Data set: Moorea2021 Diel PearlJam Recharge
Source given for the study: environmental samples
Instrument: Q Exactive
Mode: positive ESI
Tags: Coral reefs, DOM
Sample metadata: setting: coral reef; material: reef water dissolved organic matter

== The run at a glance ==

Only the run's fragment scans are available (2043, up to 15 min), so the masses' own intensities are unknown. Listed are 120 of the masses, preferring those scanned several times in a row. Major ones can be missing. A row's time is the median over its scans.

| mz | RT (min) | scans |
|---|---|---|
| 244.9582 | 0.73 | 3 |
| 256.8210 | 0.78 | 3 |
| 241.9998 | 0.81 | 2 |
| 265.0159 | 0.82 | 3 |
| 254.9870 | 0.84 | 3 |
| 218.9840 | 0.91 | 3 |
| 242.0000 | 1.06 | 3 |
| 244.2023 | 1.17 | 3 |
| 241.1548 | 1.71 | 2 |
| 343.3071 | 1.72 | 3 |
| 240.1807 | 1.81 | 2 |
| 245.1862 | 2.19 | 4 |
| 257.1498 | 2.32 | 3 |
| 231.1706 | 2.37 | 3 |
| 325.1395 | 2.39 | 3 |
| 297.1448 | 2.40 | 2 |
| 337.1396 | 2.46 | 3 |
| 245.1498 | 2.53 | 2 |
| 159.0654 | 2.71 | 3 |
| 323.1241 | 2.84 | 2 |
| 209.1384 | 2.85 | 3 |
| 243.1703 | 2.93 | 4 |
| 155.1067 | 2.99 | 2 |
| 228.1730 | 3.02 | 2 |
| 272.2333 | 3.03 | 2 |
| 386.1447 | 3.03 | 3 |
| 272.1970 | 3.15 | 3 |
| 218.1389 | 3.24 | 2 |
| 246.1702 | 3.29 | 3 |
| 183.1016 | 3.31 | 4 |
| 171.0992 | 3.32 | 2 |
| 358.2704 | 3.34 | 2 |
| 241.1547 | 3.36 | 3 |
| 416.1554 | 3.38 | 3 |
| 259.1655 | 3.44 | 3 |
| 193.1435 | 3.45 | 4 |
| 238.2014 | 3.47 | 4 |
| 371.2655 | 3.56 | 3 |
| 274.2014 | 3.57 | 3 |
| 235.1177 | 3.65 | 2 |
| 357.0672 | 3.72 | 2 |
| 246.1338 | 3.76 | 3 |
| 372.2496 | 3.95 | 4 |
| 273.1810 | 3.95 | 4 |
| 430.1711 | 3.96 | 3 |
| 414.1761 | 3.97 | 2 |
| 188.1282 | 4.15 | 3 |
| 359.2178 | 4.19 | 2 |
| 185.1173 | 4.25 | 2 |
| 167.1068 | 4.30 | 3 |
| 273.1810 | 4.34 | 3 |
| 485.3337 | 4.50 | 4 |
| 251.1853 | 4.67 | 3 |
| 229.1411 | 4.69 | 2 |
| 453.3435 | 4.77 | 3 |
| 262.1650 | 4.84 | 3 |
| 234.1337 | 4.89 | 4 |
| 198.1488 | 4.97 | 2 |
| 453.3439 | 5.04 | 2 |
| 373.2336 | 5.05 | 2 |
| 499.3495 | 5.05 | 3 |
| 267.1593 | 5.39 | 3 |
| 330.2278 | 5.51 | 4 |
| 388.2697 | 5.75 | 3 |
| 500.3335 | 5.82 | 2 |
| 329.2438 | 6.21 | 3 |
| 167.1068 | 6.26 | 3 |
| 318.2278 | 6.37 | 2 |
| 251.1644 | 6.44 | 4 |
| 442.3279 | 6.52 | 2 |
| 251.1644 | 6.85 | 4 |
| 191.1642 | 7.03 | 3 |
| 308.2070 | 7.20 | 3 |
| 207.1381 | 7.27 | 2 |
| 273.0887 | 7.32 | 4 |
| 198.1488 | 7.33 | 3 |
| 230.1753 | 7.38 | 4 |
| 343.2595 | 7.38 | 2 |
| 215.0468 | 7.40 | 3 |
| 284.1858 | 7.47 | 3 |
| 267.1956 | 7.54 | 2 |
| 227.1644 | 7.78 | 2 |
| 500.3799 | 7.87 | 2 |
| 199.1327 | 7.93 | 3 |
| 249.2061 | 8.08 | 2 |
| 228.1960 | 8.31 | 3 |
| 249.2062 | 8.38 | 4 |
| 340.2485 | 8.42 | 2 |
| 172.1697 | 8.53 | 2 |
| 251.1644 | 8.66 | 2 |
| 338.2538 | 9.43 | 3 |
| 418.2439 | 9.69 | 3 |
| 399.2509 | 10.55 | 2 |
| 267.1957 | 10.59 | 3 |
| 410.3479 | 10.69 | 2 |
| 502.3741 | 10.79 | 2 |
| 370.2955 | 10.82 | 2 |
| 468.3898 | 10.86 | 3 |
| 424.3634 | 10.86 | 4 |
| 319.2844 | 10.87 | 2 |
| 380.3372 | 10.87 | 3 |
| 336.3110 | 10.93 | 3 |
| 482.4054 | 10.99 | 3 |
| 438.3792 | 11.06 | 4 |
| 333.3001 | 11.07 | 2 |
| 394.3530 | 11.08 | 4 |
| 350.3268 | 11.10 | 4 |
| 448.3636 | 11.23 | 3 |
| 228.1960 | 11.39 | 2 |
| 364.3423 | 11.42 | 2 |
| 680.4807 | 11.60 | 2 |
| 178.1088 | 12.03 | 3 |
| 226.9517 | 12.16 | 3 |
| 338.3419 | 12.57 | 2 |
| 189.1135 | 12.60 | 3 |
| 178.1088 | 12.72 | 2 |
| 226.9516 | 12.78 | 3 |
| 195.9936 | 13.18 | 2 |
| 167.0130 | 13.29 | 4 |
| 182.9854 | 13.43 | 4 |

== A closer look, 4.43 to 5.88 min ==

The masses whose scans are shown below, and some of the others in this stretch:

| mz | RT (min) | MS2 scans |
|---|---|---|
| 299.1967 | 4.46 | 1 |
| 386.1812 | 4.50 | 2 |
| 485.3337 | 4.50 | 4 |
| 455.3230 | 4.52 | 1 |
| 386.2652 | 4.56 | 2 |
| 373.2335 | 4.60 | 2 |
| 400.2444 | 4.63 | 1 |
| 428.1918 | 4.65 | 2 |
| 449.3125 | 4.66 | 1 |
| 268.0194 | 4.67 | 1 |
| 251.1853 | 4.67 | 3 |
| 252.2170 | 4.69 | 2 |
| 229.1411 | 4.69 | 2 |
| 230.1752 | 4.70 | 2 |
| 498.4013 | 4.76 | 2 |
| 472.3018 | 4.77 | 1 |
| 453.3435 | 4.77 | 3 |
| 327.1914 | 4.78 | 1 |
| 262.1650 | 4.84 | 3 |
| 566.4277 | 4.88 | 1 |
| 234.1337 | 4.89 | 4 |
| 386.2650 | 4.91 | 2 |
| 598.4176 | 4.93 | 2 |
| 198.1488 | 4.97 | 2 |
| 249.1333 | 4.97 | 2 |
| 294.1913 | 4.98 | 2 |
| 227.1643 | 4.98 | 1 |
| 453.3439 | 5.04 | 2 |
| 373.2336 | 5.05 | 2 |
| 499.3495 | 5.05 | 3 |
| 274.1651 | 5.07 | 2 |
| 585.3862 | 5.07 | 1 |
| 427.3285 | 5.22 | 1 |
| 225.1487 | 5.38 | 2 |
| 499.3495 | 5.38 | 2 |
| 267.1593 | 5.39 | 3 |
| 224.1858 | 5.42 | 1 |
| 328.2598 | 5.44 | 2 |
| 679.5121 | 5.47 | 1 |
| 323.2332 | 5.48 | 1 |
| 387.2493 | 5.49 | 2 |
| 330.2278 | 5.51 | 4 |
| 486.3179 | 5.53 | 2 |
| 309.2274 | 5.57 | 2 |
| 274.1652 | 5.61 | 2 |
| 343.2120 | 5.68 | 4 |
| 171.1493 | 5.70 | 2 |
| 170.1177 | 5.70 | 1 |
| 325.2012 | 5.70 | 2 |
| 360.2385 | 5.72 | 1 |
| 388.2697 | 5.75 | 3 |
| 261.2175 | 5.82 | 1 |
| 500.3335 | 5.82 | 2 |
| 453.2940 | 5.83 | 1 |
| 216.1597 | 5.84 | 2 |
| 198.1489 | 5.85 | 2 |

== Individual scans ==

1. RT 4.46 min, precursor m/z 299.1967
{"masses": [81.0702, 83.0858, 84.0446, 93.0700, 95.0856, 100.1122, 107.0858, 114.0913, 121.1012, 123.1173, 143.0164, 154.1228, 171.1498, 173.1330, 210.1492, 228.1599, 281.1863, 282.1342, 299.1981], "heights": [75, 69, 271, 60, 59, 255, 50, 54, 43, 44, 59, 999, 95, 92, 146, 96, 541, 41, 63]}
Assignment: Ion C15H27N2O4+, likely [M+H]+ of C15H26N2O4; structure open. Confidence 0.87.
Peaks: 299.1981: precursor | 281.1863: C15H25N2O3+ loss of H2O | 228.1599: C12H22NO3+ loss of C3H5NO | 210.1492: C12H20NO2+ loss of C3H7NO2 | 173.1330: C13H17+ | 171.1498: C9H19N2O+ | 154.1228: C9H16NO+ | 123.1173: C9H15+ | 121.1012: C9H13+ | 114.0913: C6H12NO+ | 107.0858: C8H11+ | 100.1122: C6H14N+ | 95.0856: C7H11+ | 93.0700: C7H9+ | 84.0446: C4H6NO+ | 83.0858: C6H11+ | 81.0702: C6H9+
Possible structures for C15H26N2O4 [M+H]+ (probability): 0.10 C=CC(=O)NCCCCCCNC(=O)CCCCC(=O)O (in silico) | 0.90 something else

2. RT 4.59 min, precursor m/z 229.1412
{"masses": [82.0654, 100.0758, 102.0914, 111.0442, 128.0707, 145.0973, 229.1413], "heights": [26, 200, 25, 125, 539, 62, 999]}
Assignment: Ion formula C10H22NaO4+; adduct and structure open. This ion alone may not settle the call.

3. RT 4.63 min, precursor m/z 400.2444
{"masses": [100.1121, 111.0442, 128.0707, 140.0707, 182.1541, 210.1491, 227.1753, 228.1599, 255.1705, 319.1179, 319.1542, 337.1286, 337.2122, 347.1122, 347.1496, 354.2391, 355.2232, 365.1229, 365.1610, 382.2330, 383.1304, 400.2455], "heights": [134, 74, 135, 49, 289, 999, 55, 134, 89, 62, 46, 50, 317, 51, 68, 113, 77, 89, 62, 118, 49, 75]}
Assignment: Ion formula C19H34N3O6+; adduct and structure open. Confidence 0.91.
Peaks: 400.2455: precursor | 382.2330: C19H32N3O5+ loss of H2O | 355.2232: C18H31N2O5+ loss of CH3NO | 354.2391: C18H32N3O4+ loss of CH2O2 | 337.2122: C18H29N2O4+ loss of CH5NO2 | 255.1705: C13H23N2O3+ | 228.1599: C12H22NO3+ | 227.1753: C12H23N2O2+ | 210.1491: C12H20NO2+ | 182.1541: C11H20NO+ | 140.0707: C7H10NO2+ | 128.0707: C6H10NO2+ | 111.0442: C6H7O2+ | 100.1121: C6H14N+

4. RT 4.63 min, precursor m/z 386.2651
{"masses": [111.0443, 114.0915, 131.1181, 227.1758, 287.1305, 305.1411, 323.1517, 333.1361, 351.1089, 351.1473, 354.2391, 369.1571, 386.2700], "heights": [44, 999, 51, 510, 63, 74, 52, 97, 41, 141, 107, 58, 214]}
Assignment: Ion C19H36N3O5+, likely [M+H]+ of C19H35N3O5; structure open. Confidence 0.87.
Peaks: 354.2391: C18H32N3O4+ loss of CH4O | 227.1758: C12H23N2O2+ | 131.1181: C6H15N2O+ | 114.0915: C6H12NO+ | 111.0443: C6H7O2+

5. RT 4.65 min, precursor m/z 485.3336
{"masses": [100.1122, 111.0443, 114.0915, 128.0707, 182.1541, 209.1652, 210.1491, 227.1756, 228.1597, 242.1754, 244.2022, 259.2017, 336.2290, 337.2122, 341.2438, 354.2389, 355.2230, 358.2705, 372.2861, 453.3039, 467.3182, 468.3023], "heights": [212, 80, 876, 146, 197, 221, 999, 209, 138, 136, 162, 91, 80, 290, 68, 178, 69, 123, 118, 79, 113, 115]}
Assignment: Ion C24H45N4O6+, likely [M+H]+ of C24H44N4O6; structure open. Confidence 0.89.
Peaks: 372.2861: C19H38N3O4+ | 358.2705: C18H36N3O4+ | 355.2230: C18H31N2O5+ | 354.2389: C18H32N3O4+ | 341.2438: C18H33N2O4+ | 337.2122: C18H29N2O4+ | 336.2290: C18H30N3O3+ | 259.2017: C13H27N2O3+ | 244.2022: C12H26N3O2+ | 242.1754: C13H24NO3+ | 228.1597: C12H22NO3+ | 227.1756: C12H23N2O2+ | 210.1491: C12H20NO2+ | 209.1652: C12H21N2O+ | 182.1541: C11H20NO+ | 128.0707: C6H10NO2+ | 114.0915: C6H12NO+ | 111.0443: C6H7O2+ | 100.1122: C6H14N+

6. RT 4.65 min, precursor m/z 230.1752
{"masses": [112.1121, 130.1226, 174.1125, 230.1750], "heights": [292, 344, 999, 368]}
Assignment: [M+H]+ of C12H23NO3, probably Icaridin, CCC(C)OC(=O)N1CCCCC1CCO. Confidence 0.81. Class: Piperidines.
Peaks: 230.1750: precursor | 174.1125: C8H16NO3+ loss of C4H8 | 130.1226: C7H16NO+ | 112.1121: C7H14N+
Possible structures for C12H23NO3 [M+H]+ (probability): 0.81 Icaridin, CCC(C)OC(=O)N1CCCCC1CCO | 0.19 something else

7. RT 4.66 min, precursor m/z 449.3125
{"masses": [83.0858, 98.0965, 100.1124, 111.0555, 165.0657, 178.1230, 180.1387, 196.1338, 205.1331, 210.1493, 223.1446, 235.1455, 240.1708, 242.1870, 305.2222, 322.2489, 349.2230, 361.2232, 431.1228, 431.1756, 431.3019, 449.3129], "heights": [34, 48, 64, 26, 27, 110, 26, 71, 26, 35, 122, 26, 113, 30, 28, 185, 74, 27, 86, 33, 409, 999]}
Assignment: Ion formula C24H41N4O4+; adduct and structure open. Confidence 0.99.
Peaks: 449.3129: precursor | 431.3019: C24H39N4O3+ loss of H2O | 361.2232: C19H29N4O3+ loss of C5H12O | 349.2230: C18H29N4O3+ | 322.2489: C18H32N3O2+ | 305.2222: C18H29N2O2+ | 242.1870: C12H24N3O2+ | 240.1708: C12H22N3O2+ | 223.1446: C12H19N2O2+ | 210.1493: C12H20NO2+ | 205.1331: C12H17N2O+ | 196.1338: C11H18NO2+ | 180.1387: C11H18NO+ | 178.1230: C11H16NO+ | 165.0657: C8H9N2O2+ | 111.0555: C5H7N2O+ | 100.1124: C6H14N+ | 98.0965: C6H12N+ | 83.0858: C6H11+

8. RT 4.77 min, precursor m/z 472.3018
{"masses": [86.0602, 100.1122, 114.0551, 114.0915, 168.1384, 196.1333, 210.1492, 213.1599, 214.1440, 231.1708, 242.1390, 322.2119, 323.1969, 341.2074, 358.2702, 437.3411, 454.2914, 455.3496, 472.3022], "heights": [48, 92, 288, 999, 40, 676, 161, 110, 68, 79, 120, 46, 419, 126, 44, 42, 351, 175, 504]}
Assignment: Ion C23H42N3O7+, likely [M+H]+ of C23H41N3O7; structure open. Confidence 0.96.
Peaks: 472.3022: precursor | 454.2914: C23H40N3O6+ loss of H2O | 358.2702: C18H36N3O4+ | 341.2074: C17H29N2O5+ | 323.1969: C17H27N2O4+ | 322.2119: C17H28N3O3+ | 242.1390: C12H20NO4+ | 231.1708: C11H23N2O3+ | 214.1440: C11H20NO3+ | 213.1599: C11H21N2O2+ | 210.1492: C12H20NO2+ | 196.1333: C11H18NO2+ | 168.1384: C10H18NO+ | 114.0915: C6H12NO+ | 114.0551: C5H8NO2+ | 100.1122: C6H14N+ | 86.0602: C4H8NO+

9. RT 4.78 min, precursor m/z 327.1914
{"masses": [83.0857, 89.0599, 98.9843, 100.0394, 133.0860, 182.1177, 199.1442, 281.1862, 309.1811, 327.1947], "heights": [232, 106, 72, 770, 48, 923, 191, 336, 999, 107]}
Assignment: Ion formula C16H27N2O5+; adduct and structure open. Confidence 0.99.
Peaks: 327.1947: precursor | 309.1811: C16H25N2O4+ loss of H2O | 281.1862: C15H25N2O3+ loss of CH2O2 | 199.1442: C10H19N2O2+ | 182.1177: C10H16NO2+ | 133.0860: C6H13O3+ | 100.0394: C4H6NO2+ | 89.0599: C4H9O2+ | 83.0857: C6H11+

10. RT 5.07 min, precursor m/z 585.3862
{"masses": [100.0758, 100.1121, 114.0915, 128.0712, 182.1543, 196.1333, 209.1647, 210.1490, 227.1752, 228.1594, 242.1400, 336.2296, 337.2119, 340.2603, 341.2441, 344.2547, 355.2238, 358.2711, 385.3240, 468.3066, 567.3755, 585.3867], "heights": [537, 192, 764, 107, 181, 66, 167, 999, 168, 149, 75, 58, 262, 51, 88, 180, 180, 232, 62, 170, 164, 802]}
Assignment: Ion C29H53N4O8+, likely [M+H]+ of C29H52N4O8; structure open. Confidence 0.90. Class: Fatty Acyls.
Peaks: 585.3867: precursor | 567.3755: C29H51N4O7+ loss of H2O | 468.3066: C24H42N3O6+ | 358.2711: C18H36N3O4+ | 355.2238: C18H31N2O5+ | 344.2547: C17H34N3O4+ | 341.2441: C18H33N2O4+ | 340.2603: C18H34N3O3+ | 337.2119: C18H29N2O4+ | 228.1594: C12H22NO3+ | 227.1752: C12H23N2O2+ | 210.1490: C12H20NO2+ | 209.1647: C12H21N2O+ | 196.1333: C11H18NO2+ | 182.1543: C11H20NO+ | 128.0712: C6H10NO2+ | 114.0915: C6H12NO+ | 100.1121: C6H14N+ | 100.0758: C5H10NO+

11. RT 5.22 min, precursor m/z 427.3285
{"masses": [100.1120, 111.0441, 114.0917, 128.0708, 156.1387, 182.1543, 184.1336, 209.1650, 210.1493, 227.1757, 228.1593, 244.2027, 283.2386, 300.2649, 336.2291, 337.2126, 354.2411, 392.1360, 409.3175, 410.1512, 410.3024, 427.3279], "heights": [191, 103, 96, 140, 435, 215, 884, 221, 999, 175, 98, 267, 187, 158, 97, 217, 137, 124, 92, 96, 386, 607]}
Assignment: Ion C22H43N4O4+, likely [M+H]+ of C22H42N4O4; structure open. Confidence 0.96.
Peaks: 427.3279: precursor | 410.3024: C22H40N3O4+ loss of NH3 | 409.3175: C22H41N4O3+ loss of H2O | 300.2649: C16H34N3O2+ | 283.2386: C16H31N2O2+ | 244.2027: C12H26N3O2+ | 228.1593: C12H22NO3+ | 227.1757: C12H23N2O2+ | 210.1493: C12H20NO2+ | 209.1650: C12H21N2O+ | 184.1336: C10H18NO2+ | 182.1543: C11H20NO+ | 156.1387: C9H18NO+ | 128.0708: C6H10NO2+ | 114.0917: C6H12NO+ | 111.0441: C6H7O2+ | 100.1120: C6H14N+

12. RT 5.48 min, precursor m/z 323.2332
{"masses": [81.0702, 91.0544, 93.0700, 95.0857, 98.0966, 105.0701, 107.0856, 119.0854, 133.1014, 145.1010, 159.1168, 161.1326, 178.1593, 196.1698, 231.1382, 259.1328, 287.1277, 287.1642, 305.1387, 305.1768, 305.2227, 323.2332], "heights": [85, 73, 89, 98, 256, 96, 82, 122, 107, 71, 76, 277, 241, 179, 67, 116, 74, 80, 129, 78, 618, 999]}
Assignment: Best ion formula, uncertain: C18H31N2O3+. Confidence 0.67.
Peaks: 323.2332: precursor | 305.2227: C18H29N2O2+ loss of H2O | 231.1382: C15H19O2+ | 196.1698: C12H22NO+ | 178.1593: C12H20N+ | 161.1326: C12H17+ | 159.1168: C12H15+ | 145.1010: C11H13+ | 133.1014: C10H13+ | 119.0854: C9H11+ | 107.0856: C8H11+ | 105.0701: C8H9+ | 98.0966: C6H12N+ | 95.0857: C7H11+ | 93.0700: C7H9+ | 91.0544: C7H7+ | 81.0702: C6H9+

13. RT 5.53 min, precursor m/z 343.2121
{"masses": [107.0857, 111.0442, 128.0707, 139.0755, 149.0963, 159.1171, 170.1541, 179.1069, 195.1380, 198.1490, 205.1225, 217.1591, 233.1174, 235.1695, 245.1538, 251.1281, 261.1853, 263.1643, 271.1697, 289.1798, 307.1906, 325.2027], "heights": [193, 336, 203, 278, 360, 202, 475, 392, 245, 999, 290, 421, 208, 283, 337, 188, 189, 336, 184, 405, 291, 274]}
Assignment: Ion C18H31O6+, likely [M+H]+ of C18H30O6; structure open. Confidence 0.88.
Peaks: 307.1906: C18H27O4+ loss of 2 H2O | 289.1798: C18H25O3+ loss of 3 H2O | 271.1697: C18H23O2+ | 263.1643: C16H23O3+ | 261.1853: C17H25O2+ | 245.1538: C16H21O2+ | 235.1695: C15H23O2+ | 217.1591: C15H21O+ | 195.1380: C12H19O2+ | 179.1069: C11H15O2+ | 159.1171: C12H15+ | 149.0963: C10H13O+ | 139.0755: C8H11O2+ | 111.0442: C6H7O2+ | 107.0857: C8H11+

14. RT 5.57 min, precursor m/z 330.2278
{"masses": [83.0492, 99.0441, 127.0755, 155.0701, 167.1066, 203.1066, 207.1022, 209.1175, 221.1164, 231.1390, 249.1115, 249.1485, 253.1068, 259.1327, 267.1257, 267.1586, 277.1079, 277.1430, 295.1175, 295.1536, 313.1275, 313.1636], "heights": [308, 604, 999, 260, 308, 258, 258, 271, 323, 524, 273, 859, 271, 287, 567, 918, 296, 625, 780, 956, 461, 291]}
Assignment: [M+NH4]+ of C17H28O5; a weak lead is Arteether, CCOC1OC2OC3(C)CCC4C(C)CCC(C1C)C24OO3 or something close to it. Confidence 0.59.
Peaks: 267.1586: C15H23O4+ | 249.1485: C15H21O3+ | 231.1390: C15H19O2+ | 167.1066: C10H15O2+ | 155.0701: C8H11O3+ | 127.0755: C7H11O2+ | 99.0441: C5H7O2+ | 83.0492: C5H7O+
Possible structures for C17H28O5 [M+NH4]+ (probability): 0.19 Arteether, CCOC1OC2OC3(C)CCC4C(C)CCC(C1C)C24OO3 | 0.81 something else

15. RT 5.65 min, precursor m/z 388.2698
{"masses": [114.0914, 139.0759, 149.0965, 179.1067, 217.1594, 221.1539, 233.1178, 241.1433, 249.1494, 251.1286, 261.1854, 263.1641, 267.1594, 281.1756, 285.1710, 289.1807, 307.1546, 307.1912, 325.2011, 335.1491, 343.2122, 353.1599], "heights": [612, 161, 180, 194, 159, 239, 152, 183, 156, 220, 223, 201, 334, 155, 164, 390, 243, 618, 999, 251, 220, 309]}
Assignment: Best ion formula, uncertain: C20H38NO6+. Confidence 0.52.
Peaks: 343.2122: C18H31O6+ loss of C2H7N | 325.2011: C18H29O5+ | 307.1912: C18H27O4+ | 289.1807: C18H25O3+ | 261.1854: C17H25O2+ | 241.1433: C13H21O4+ | 179.1067: C11H15O2+ | 149.0965: C10H13O+ | 139.0759: C8H11O2+

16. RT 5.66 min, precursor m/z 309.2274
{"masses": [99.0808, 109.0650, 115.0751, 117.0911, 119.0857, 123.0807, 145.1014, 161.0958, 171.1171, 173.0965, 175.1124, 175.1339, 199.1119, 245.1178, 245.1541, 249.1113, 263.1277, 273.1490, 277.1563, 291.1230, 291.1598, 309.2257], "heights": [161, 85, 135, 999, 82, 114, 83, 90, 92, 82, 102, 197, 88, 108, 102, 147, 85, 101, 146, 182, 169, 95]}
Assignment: Ion C15H33O6+, likely [M+H]+ of C15H32O6; structure open. Confidence 0.76.
Peaks: 309.2257: precursor | 175.1339: C9H19O3+ | 161.0958: C11H13O+ | 145.1014: C11H13+ | 123.0807: C8H11O+ | 119.0857: C9H11+ | 117.0911: C6H13O2+ | 115.0751: C6H11O2+ | 109.0650: C7H9O+ | 99.0808: C6H11O+
Possible structures for C15H32O6 [M+H]+ (probability): 0.21 PPG (5), CC(O)COC(C)COC(C)COC(C)COC(C)CO | 0.06 CC(O)COC(C)COCC(C)OCC(C)OCC(C)O | 0.04 CC(O)COCC(C)OC(C)COCC(C)OC(C)CO | 0.69 something else

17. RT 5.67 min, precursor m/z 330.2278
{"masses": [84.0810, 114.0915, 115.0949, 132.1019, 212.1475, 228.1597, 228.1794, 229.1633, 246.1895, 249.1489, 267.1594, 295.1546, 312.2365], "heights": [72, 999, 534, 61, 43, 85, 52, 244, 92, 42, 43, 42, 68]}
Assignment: Best ion formula, uncertain: C17H32NO5+. A better scan would help confirm this. Confidence 0.82.
Peaks: 267.1594: C15H23O4+ | 249.1489: C15H21O3+ | 228.1597: C12H22NO3+ | 132.1019: C6H14NO2+ | 114.0915: C6H12NO+ | 84.0810: C5H10N+
Possible structures for C17H28O5 [M+NH4]+ (probability): 0.14 Arteether, CCOC1OC2OC3(C)CCC4C(C)CCC(C1C)C24OO3 | 0.86 something else

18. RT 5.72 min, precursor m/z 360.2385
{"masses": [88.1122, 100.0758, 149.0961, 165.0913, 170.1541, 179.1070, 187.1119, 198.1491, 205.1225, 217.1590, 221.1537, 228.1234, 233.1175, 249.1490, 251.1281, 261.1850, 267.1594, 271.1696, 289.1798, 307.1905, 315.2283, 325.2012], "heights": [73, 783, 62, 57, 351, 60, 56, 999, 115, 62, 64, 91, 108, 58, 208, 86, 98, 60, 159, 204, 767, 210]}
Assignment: Appears at about the same time as scan 13, and the two masses fit one molecule, C18H30O6, as [M+H]+ there and [M+NH4]+ here. So this ion is probably C18H34NO6+.
Peaks: 325.2012: C18H29O5+ loss of H2O + NH3 | 307.1905: C18H27O4+ loss of 2 H2O + NH3 | 289.1798: C18H25O3+ | 271.1696: C18H23O2+ | 267.1594: C15H23O4+ | 261.1850: C17H25O2+ | 249.1490: C15H21O3+ | 228.1234: C11H18NO4+ | 217.1590: C15H21O+ | 198.1491: C11H20NO2+ | 187.1119: C13H15O+ | 179.1070: C11H15O2+ | 170.1541: C10H20NO+ | 165.0913: C10H13O2+ | 149.0961: C10H13O+

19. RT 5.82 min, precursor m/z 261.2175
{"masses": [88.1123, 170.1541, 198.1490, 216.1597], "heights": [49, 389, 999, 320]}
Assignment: Ion formula C13H29N2O3+; adduct and structure open. Confidence 0.98.
Peaks: 216.1597: C11H22NO3+ loss of C2H7N | 198.1490: C11H20NO2+ | 170.1541: C10H20NO+ loss of C3H9NO2 | 88.1123: C5H14N+

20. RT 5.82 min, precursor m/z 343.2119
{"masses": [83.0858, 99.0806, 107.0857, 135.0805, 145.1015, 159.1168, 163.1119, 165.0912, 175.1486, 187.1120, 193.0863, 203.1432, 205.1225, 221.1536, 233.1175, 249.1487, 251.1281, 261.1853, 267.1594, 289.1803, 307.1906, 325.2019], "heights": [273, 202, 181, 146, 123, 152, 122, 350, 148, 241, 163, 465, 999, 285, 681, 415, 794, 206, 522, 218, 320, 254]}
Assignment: Best ion formula, uncertain: C18H31O6+. Confidence 0.81.
Peaks: 325.2019: C18H29O5+ loss of H2O | 307.1906: C18H27O4+ loss of 2 H2O | 289.1803: C18H25O3+ loss of 3 H2O | 267.1594: C15H23O4+ loss of C3H8O2 | 261.1853: C17H25O2+ | 249.1487: C15H21O3+ | 221.1536: C14H21O2+ | 187.1120: C13H15O+ | 175.1486: C13H19+ | 165.0912: C10H13O2+ | 163.1119: C11H15O+ | 159.1168: C12H15+ | 145.1015: C11H13+ | 135.0805: C9H11O+ | 107.0857: C8H11+ | 99.0806: C6H11O+ | 83.0858: C6H11+

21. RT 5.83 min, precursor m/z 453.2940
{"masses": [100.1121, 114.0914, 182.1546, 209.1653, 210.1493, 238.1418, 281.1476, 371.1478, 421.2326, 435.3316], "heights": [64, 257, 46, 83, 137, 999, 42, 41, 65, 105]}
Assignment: Ion C22H42N2NaO6+, likely [2M+Na]+ of C11H21NO3; structure open. This ion alone may not settle the call. Confidence 0.91.
Peaks: 281.1476: C12H22N2NaO4+ | 238.1418: C11H21NNaO3+ | 210.1493: C12H20NO2+ | 209.1653: C12H21N2O+ | 182.1546: C11H20NO+ | 114.0914: C6H12NO+ | 100.1121: C6H14N+

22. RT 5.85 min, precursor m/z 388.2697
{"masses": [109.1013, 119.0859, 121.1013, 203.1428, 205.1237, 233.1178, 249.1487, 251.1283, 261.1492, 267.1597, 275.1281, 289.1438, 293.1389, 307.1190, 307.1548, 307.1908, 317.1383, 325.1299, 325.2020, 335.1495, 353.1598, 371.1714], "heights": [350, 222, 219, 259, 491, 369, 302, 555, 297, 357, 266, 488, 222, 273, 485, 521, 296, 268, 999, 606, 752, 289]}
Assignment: Best ion formula, uncertain: C20H38NO6+. A better scan would help confirm this. Much of the strong signal is not assigned to this ion.

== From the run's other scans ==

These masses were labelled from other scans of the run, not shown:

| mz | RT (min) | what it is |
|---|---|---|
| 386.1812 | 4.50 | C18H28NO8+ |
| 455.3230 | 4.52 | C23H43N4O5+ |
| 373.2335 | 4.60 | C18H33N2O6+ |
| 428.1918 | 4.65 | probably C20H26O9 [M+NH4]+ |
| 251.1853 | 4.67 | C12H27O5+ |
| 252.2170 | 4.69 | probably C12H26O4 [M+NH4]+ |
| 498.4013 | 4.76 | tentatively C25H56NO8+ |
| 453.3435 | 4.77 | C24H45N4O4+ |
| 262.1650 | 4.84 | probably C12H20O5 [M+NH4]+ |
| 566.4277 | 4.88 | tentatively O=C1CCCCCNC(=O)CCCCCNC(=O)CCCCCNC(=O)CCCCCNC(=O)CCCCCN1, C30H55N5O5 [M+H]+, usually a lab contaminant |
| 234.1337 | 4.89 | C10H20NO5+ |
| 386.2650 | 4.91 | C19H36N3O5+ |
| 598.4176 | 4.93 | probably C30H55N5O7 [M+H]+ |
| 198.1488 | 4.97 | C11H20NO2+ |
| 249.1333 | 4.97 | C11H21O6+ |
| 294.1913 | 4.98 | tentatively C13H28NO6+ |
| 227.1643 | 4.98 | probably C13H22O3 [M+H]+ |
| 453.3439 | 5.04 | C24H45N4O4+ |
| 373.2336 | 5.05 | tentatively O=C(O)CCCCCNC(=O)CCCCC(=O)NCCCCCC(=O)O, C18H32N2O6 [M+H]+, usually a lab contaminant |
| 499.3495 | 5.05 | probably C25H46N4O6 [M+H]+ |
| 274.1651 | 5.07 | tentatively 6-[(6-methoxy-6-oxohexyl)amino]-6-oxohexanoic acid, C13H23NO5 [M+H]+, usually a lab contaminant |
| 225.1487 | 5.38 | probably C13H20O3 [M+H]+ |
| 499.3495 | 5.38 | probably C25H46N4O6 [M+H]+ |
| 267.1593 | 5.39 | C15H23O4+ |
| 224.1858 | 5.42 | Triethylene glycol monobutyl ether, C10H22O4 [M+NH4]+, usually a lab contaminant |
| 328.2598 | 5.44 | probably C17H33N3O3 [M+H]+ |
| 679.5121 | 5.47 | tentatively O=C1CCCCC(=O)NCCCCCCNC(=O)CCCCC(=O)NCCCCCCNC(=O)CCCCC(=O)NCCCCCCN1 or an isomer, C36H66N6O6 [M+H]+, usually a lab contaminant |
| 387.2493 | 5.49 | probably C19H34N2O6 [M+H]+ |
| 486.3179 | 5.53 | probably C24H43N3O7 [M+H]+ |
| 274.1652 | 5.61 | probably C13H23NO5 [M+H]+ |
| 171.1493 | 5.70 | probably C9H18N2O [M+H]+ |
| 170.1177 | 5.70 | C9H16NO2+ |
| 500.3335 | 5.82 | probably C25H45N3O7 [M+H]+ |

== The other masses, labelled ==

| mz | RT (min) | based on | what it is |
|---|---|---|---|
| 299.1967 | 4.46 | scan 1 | probably C15H26N2O4 [M+H]+ |
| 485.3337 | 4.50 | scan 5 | probably C24H44N4O6 [M+H]+ |
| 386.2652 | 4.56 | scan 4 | probably C19H35N3O5 [M+H]+ |
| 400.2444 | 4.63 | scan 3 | C19H34N3O6+ |
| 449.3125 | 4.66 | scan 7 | C24H41N4O4+ |
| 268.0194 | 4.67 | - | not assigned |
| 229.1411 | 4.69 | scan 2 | probably C10H22NaO4+ |
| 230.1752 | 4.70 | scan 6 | likely Icaridin, C12H23NO3 [M+H]+ |
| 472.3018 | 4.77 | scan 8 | probably C23H41N3O7 [M+H]+ |
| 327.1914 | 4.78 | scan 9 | C16H27N2O5+ |
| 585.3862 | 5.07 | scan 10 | probably C29H52N4O8 [M+H]+ |
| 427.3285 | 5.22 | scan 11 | probably C22H42N4O4 [M+H]+ |
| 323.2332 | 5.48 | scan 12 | tentatively C18H31N2O3+ |
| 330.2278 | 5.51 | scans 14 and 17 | tentatively Arteether or an isomer, C17H28O5 [M+NH4]+ |
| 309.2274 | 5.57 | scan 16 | probably C15H32O6 [M+H]+ |
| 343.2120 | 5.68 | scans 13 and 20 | probably C18H30O6 [M+H]+ |
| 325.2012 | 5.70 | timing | probably [M+H-H2O]+ of the molecule that gives 343.2120 (C18H30O6) |
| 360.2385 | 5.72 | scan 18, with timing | probably [M+NH4]+ of the molecule that gives 343.2120 (C18H30O6) |
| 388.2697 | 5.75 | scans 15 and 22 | tentatively C20H38NO6+ |
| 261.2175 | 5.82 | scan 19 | C13H29N2O3+ |
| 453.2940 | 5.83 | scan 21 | probably C11H21NO3 [2M+Na]+ |
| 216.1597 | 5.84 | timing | probably [M+H]+ of the molecule that gives 453.2940 (C11H21NO3) |
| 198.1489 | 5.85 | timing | probably [M+H-H2O]+ of the molecule that gives 453.2940 (C11H21NO3) |

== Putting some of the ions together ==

- At 5.68 min, 3 masses probably come from one molecule, C18H30O6: 343.2120 [M+H]+, 360.2385 [M+NH4]+ and 325.2012 [M+H-H2O]+.
- At 5.83 min, 3 masses probably come from one molecule, C11H21NO3: 453.2940 [2M+Na]+, 216.1597 [M+H]+ and 198.1489 [M+H-H2O]+.